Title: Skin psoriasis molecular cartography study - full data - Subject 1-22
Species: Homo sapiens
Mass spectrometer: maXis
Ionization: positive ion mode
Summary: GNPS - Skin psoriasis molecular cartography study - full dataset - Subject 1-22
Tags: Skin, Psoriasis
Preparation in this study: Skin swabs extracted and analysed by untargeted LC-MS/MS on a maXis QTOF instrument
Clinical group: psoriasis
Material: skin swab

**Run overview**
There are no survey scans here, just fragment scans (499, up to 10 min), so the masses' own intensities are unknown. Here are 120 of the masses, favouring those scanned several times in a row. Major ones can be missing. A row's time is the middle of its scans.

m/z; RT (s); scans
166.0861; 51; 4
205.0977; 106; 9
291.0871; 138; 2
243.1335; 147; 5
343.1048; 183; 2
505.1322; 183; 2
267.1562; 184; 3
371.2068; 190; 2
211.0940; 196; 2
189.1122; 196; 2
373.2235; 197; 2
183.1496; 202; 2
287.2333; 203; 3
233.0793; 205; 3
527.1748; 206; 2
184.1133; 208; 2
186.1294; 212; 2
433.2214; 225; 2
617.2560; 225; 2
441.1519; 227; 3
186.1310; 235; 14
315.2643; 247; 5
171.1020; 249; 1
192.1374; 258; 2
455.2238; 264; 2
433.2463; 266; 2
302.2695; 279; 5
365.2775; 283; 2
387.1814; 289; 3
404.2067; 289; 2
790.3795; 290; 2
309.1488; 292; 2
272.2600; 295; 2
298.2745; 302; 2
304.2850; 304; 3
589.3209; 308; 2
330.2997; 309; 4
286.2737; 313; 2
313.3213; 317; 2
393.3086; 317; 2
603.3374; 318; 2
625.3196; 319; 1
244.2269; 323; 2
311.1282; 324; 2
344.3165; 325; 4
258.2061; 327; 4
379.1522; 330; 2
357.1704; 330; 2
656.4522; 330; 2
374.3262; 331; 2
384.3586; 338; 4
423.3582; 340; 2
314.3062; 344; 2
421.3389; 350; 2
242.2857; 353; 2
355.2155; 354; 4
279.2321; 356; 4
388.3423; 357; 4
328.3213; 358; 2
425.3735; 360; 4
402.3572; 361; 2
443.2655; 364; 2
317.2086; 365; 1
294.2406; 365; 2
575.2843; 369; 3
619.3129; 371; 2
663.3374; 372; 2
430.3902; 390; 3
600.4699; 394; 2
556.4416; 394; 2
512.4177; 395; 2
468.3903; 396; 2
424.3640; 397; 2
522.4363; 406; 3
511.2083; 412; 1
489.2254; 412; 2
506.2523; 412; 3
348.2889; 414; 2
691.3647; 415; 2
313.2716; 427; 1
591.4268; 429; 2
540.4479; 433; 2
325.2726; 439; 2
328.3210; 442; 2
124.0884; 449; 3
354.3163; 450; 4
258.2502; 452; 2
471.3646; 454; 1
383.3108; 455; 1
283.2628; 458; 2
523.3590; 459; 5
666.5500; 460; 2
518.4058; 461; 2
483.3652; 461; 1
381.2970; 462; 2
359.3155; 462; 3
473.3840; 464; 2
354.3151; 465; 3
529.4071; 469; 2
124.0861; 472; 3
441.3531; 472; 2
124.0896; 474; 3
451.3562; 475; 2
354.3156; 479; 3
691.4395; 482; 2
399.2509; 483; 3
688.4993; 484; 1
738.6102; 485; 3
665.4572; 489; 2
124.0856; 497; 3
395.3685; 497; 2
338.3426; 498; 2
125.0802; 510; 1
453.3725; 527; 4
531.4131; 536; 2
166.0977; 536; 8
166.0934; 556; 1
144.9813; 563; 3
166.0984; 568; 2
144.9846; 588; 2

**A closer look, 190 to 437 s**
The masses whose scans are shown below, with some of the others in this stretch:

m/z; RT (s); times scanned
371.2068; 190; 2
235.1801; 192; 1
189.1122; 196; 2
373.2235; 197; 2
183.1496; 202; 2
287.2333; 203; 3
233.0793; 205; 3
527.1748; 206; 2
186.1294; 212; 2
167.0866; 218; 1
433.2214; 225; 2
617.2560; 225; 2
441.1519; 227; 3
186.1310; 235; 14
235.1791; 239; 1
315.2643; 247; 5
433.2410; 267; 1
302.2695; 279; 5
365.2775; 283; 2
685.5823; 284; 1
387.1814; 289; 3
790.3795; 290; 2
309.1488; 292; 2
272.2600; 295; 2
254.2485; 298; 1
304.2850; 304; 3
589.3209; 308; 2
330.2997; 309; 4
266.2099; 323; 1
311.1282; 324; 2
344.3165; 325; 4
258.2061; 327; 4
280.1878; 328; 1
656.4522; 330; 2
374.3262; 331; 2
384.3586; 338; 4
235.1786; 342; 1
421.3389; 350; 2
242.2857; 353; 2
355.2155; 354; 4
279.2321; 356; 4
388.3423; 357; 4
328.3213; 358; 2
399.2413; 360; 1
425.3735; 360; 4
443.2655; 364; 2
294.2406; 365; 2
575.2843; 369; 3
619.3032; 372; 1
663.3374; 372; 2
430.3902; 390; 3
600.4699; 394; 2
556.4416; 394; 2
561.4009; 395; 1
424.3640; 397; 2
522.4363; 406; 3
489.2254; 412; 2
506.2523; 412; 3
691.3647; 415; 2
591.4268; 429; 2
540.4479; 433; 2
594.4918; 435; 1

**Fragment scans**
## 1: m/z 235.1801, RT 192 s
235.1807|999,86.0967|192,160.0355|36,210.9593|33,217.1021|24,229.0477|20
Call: Ion C14H23N2O+, likely [M+H]+ of C14H22N2O; structure open. Estimated probability 0.92. Likely class: Benzene and substituted derivatives.
Fragment ions:
86.0967 C5H12N+
235.1807 C14H23N2O+ precursor

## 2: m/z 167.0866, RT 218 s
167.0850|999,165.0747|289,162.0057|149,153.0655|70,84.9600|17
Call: Ion formula probably C13H11+. This scan alone may not settle the call.

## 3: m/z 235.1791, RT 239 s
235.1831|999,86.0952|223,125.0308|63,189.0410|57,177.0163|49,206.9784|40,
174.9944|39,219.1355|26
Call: By mass alone: 86.0952 C5H12N+. Tentative formulas, best first: C14H23N2O+ 0.08. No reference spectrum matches.

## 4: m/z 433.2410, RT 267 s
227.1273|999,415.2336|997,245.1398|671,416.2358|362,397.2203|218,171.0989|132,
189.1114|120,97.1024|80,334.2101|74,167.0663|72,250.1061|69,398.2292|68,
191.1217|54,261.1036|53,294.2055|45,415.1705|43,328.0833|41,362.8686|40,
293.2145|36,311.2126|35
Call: Ion formula probably C21H37O9+.
Fragment ions:
189.1114 C9H17O4+
227.1273 C12H19O4+
245.1398 C12H21O5+
397.2203 C21H33O7+
415.2336 C21H35O8+

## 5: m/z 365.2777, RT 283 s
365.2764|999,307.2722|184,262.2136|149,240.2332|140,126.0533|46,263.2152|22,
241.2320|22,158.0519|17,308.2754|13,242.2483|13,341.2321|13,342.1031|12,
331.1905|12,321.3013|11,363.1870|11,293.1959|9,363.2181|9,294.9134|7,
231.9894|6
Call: Lauramidopropyl betaine, CCCCCCCCCCCC(=O)NCCC[N+](C)(C)CC(=O)[O-] or a close isomer (C19H38N2O3, [M+Na]+). Estimated probability 0.91. Likely class: Carboxylic acids and derivatives.
Fragment ions:
126.0533 C4H9NNaO2+
240.2332 C15H30NO+
242.2483 C15H32NO+
262.2136 C15H29NNaO+
365.2764 C19H38N2NaO3+ precursor

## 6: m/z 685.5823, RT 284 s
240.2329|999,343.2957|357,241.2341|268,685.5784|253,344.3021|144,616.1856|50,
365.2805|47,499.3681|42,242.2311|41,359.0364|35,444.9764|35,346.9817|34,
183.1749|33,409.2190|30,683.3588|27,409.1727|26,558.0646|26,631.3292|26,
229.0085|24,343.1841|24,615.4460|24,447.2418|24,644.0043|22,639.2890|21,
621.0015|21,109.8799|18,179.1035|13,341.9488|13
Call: Appears at about the same time as scan 5, and together they fit one molecule, C19H38N2O3, as [M+Na]+ there and [2M+H]+ here. The ion is then C38H77N4O6+.
Fragment ions:
240.2329 C15H30NO+
343.2957 C19H39N2O3+
365.2805 C21H37N2O3+
685.5784 C38H77N4O6+ precursor

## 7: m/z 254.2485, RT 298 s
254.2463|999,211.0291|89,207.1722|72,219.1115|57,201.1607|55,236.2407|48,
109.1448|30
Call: Ion formula probably C16H32NO+. This scan alone may not settle the call.

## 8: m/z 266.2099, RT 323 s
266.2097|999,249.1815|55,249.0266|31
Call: Ion formula C14H29NNaO2+; adduct and structure open. This ion alone may not settle the call. Estimated probability 0.93.
Fragment ions:
249.1815 C14H26NaO2+
266.2097 C14H29NNaO2+ precursor

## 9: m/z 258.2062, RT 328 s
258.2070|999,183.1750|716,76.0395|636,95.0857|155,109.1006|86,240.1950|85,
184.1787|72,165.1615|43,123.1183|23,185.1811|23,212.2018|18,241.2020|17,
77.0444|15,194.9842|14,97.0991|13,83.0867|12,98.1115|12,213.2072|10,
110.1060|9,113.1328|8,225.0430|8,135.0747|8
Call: Ion formula C14H28NO3+; adduct and structure open. Estimated probability 1.00. Likely class: Carboxylic acids and derivatives.
Fragment ions:
76.0395 C2H6NO2+
95.0857 C7H11+
109.1006 C8H13+
183.1750 C12H23O+
240.1950 C14H26NO2+
258.2070 C14H28NO3+ precursor

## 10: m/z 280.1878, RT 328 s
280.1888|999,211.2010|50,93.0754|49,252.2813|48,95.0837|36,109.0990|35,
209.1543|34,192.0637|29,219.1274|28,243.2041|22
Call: Ion formula probably C14H27NNaO3+. This scan alone may not settle the call.

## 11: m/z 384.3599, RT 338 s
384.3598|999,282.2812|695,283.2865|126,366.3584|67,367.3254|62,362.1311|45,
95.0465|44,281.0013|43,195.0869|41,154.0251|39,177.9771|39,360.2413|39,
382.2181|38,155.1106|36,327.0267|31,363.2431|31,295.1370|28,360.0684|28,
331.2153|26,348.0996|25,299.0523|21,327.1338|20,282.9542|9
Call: Ion formula probably C22H46N3O2+. This scan alone may not settle the call.

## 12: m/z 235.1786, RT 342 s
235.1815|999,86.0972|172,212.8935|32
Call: Ion C14H23N2O+, likely [M+H]+ of C14H22N2O; structure open. Estimated probability 0.99.
Fragment ions:
86.0972 C5H12N+
235.1815 C14H23N2O+ precursor

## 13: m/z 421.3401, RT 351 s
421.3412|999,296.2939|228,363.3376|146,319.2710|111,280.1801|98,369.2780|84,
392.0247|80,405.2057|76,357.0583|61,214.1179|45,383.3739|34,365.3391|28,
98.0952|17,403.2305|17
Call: Ion formula probably C23H46N2NaO3+. Estimated probability 0.60. Likely class: Carboxylic acids and derivatives.
Structure candidates for C23H46N2O3 [M+Na]+, most likely first:
pendecamaine, CCCCCCCCCCCCCCCC(=O)NCCC[N+](C)(C)CC(=O)[O-] (0.41)
not listed (0.59)
Fragment ions:
98.0952 C6H12N+
296.2939 C19H38NO+
319.2710 C18H36N2NaO+
363.3376 C23H43N2O+
365.3391 C22H46NaO2+
421.3412 C23H46N2NaO3+ precursor

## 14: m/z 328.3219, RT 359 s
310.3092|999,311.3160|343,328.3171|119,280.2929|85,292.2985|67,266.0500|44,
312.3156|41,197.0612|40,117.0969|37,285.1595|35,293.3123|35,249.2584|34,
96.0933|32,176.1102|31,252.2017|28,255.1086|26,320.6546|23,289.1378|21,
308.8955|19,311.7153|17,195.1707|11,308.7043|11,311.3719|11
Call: Ion formula C20H42NO2+; adduct and structure open. Estimated probability 0.94.
Structure candidates for C20H41NO2 [M+H]+, most likely first:
N,N-Dimethylsphingosine, CCCCCCCCCCCCCC=CC(O)C(CO)N(C)C (0.12)
2-(methylamino)nonadec-4-ene-1,3-diol, CCCCCCCCCCCCCCC=CC(O)C(CO)NC (0.08)
not listed (0.80)
Fragment ions:
292.2985 C20H38N+
310.3092 C20H40NO+
328.3171 C20H42NO2+ precursor

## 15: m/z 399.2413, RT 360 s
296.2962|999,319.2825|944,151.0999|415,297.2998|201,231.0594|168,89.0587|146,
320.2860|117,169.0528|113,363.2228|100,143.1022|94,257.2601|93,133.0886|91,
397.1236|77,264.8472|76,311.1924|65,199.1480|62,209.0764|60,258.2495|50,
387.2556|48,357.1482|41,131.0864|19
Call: Ion formula probably C18H39O7S+. This scan alone may not settle the call. Much of the strong signal is not assigned to this ion.

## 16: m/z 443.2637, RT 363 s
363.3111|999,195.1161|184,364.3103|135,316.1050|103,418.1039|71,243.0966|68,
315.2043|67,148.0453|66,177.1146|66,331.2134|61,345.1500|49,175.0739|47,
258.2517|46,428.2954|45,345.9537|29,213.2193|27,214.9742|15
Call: Tentatively CCCCCCCCCCCCOCCOCCOCCOCCOS(=O)(=O)O or a related isomer (C20H42O8S, [M+H]+). This scan alone may not settle the call. Estimated probability 0.55.
Fragment ions:
175.0739 C11H11O2+
195.1161 C15H15+
331.2134 C17H31O6+
363.3111 C20H43O5+

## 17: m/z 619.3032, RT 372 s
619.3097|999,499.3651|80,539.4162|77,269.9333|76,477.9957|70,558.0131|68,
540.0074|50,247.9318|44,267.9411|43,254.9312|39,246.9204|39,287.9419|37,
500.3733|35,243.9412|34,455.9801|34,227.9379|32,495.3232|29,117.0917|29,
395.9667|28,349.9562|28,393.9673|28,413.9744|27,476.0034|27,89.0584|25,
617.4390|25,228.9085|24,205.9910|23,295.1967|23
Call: Mass differences fit C12H20O10 to 295.1967. By mass alone: 117.0917 C6H13O2+, 89.0584 C4H9O2+. Formula: undetermined. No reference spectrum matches.

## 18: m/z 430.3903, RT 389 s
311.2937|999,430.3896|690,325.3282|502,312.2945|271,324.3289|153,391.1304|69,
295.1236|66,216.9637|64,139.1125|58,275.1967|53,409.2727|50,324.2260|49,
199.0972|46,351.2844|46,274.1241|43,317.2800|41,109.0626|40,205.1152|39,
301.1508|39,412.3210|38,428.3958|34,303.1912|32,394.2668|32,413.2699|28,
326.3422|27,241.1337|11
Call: Ion formula probably C25H52NO4+. This scan alone may not settle the call. Estimated probability 0.82.
Fragment ions:
139.1125 C9H15O+
311.2937 C20H39O2+
430.3896 C25H52NO4+ precursor

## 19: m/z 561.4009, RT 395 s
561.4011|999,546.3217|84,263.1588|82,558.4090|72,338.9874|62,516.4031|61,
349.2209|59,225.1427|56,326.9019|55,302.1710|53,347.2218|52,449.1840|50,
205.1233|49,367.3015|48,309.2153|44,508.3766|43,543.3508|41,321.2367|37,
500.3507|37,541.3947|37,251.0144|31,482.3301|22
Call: Ion formula probably C28H58NaO9+. This ion alone may not settle the call.

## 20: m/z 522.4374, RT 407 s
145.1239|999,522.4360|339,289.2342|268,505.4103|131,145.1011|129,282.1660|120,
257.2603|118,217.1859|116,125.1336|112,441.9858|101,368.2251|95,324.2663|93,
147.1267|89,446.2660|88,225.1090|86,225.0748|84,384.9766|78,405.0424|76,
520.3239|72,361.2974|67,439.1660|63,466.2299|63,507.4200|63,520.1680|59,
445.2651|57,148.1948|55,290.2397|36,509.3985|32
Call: Ion formula probably C28H60NO7+. This scan alone may not settle the call. Much of the strong signal is not assigned to this ion.

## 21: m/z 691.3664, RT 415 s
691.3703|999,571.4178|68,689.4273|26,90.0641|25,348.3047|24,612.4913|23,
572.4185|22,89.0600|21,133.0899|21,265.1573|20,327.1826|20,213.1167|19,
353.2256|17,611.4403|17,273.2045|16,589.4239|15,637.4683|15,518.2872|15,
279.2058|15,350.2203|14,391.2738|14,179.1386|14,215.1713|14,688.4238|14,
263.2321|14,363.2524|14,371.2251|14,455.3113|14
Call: By mass alone: 89.0600 C4H9O2+. Formula: undetermined. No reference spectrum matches.

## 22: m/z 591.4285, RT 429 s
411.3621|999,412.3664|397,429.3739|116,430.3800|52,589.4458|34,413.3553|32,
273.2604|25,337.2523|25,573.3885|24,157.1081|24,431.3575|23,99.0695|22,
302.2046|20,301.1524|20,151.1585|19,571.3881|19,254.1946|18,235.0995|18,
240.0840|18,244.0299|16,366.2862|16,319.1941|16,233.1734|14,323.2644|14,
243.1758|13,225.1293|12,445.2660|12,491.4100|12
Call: Ion C35H59O7+, likely [M+H]+ of C35H58O7; structure open. Estimated probability 0.91.
Structure candidates for C35H58O7 [M+H]+, most likely first:
CCC(CCC(C)C1CCC2C3C(=O)C=C4CC(OC5OC(CO)C(O)C(O)C5O)CCC4(C)C3CCC12C)C(C)C (0.47)
not listed (0.53)
Fragment ions:
411.3621 C29H47O+
429.3739 C29H49O2+

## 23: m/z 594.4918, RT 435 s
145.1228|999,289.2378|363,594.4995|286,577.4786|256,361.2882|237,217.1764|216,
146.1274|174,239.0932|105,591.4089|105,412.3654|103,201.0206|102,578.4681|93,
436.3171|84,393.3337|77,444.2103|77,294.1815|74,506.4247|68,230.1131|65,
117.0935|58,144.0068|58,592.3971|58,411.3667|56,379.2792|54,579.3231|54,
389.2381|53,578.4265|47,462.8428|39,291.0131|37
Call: Ion formula probably C32H68NO8+. This scan alone may not settle the call. Estimated probability 0.79.
Fragment ions:
145.1228 C8H17O2+
289.2378 C16H33O4+
594.4995 C32H68NO8+ precursor

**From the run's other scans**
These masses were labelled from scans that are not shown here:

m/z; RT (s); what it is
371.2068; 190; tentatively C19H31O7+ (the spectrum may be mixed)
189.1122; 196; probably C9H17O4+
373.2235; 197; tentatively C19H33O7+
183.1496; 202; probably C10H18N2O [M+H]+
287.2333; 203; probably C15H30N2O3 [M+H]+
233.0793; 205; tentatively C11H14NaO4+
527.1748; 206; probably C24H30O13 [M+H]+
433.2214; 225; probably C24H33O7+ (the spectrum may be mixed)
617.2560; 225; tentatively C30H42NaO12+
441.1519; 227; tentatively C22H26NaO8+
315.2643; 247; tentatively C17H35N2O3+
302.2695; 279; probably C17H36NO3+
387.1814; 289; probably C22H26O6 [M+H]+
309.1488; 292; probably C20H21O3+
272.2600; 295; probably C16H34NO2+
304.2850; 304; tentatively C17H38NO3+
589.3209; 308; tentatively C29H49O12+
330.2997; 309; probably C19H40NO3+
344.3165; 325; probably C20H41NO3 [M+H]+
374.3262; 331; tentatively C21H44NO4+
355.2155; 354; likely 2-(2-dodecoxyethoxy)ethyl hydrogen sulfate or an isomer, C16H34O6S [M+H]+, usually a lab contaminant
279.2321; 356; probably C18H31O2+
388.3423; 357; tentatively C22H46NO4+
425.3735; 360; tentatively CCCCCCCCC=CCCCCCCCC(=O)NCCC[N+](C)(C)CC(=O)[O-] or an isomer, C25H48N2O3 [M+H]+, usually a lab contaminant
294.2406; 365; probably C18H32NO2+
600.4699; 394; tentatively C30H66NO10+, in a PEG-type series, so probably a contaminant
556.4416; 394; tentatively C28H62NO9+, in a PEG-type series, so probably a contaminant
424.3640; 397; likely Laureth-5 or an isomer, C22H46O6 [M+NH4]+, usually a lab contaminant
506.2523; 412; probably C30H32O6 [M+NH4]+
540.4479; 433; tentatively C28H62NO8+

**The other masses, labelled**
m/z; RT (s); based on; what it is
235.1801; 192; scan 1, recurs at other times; probably C14H22N2O [M+H]+ (perhaps background, or a peak's tail)
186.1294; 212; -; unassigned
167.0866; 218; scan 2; tentatively C13H11+
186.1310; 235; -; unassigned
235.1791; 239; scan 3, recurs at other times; unassigned (perhaps background, or a peak's tail)
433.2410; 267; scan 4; tentatively C21H37O9+
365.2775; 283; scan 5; Lauramidopropyl betaine or an isomer, C19H38N2O3 [M+Na]+, usually a lab contaminant
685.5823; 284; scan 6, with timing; probably [2M+H]+ of the molecule that gives 365.2775 (Lauramidopropyl betaine or an isomer), usually a lab contaminant
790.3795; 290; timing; probably [2M+NH4]+ of the molecule that gives 387.1814 (C22H26O6)
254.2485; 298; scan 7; tentatively C16H32NO+
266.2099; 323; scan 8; probably C14H29NNaO2+
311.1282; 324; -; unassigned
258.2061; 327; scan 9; C14H28NO3+
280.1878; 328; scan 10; tentatively C14H27NNaO3+
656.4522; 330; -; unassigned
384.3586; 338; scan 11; tentatively C22H46N3O2+
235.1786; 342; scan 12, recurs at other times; probably C14H22N2O [M+H]+ (perhaps background, or a peak's tail)
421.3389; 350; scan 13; tentatively C23H46N2NaO3+
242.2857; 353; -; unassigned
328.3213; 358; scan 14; C20H42NO2+
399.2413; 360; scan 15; tentatively C18H39O7S+ (the spectrum may be mixed)
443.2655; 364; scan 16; tentatively CCCCCCCCCCCCOCCOCCOCCOCCOS(=O)(=O)O or an isomer, C20H42O8S [M+H]+, usually a lab contaminant
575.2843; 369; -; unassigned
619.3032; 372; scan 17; unassigned
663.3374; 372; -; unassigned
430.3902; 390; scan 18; tentatively C25H52NO4+
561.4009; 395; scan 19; tentatively C28H58NaO9+
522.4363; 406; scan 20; tentatively C28H60NO7+ (the spectrum may be mixed)
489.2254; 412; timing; probably [M+H]+ of the molecule that gives 506.2523 (C30H32O6)
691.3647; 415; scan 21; unassigned
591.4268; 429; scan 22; probably C35H58O7 [M+H]+
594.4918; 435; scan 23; tentatively C32H68NO8+

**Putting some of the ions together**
- At 283 s, 2 masses probably come from one molecule, Lauramidopropyl betaine or an isomer (C19H38N2O3), usually a lab contaminant: 365.2775 [M+Na]+ and 685.5823 [2M+H]+.
- At 289 s, 2 masses probably come from one molecule, C22H26O6: 387.1814 [M+H]+ and 790.3795 [2M+NH4]+.
- At 412 s, 2 masses probably come from one molecule, C30H32O6: 506.2523 [M+NH4]+ and 489.2254 [M+H]+.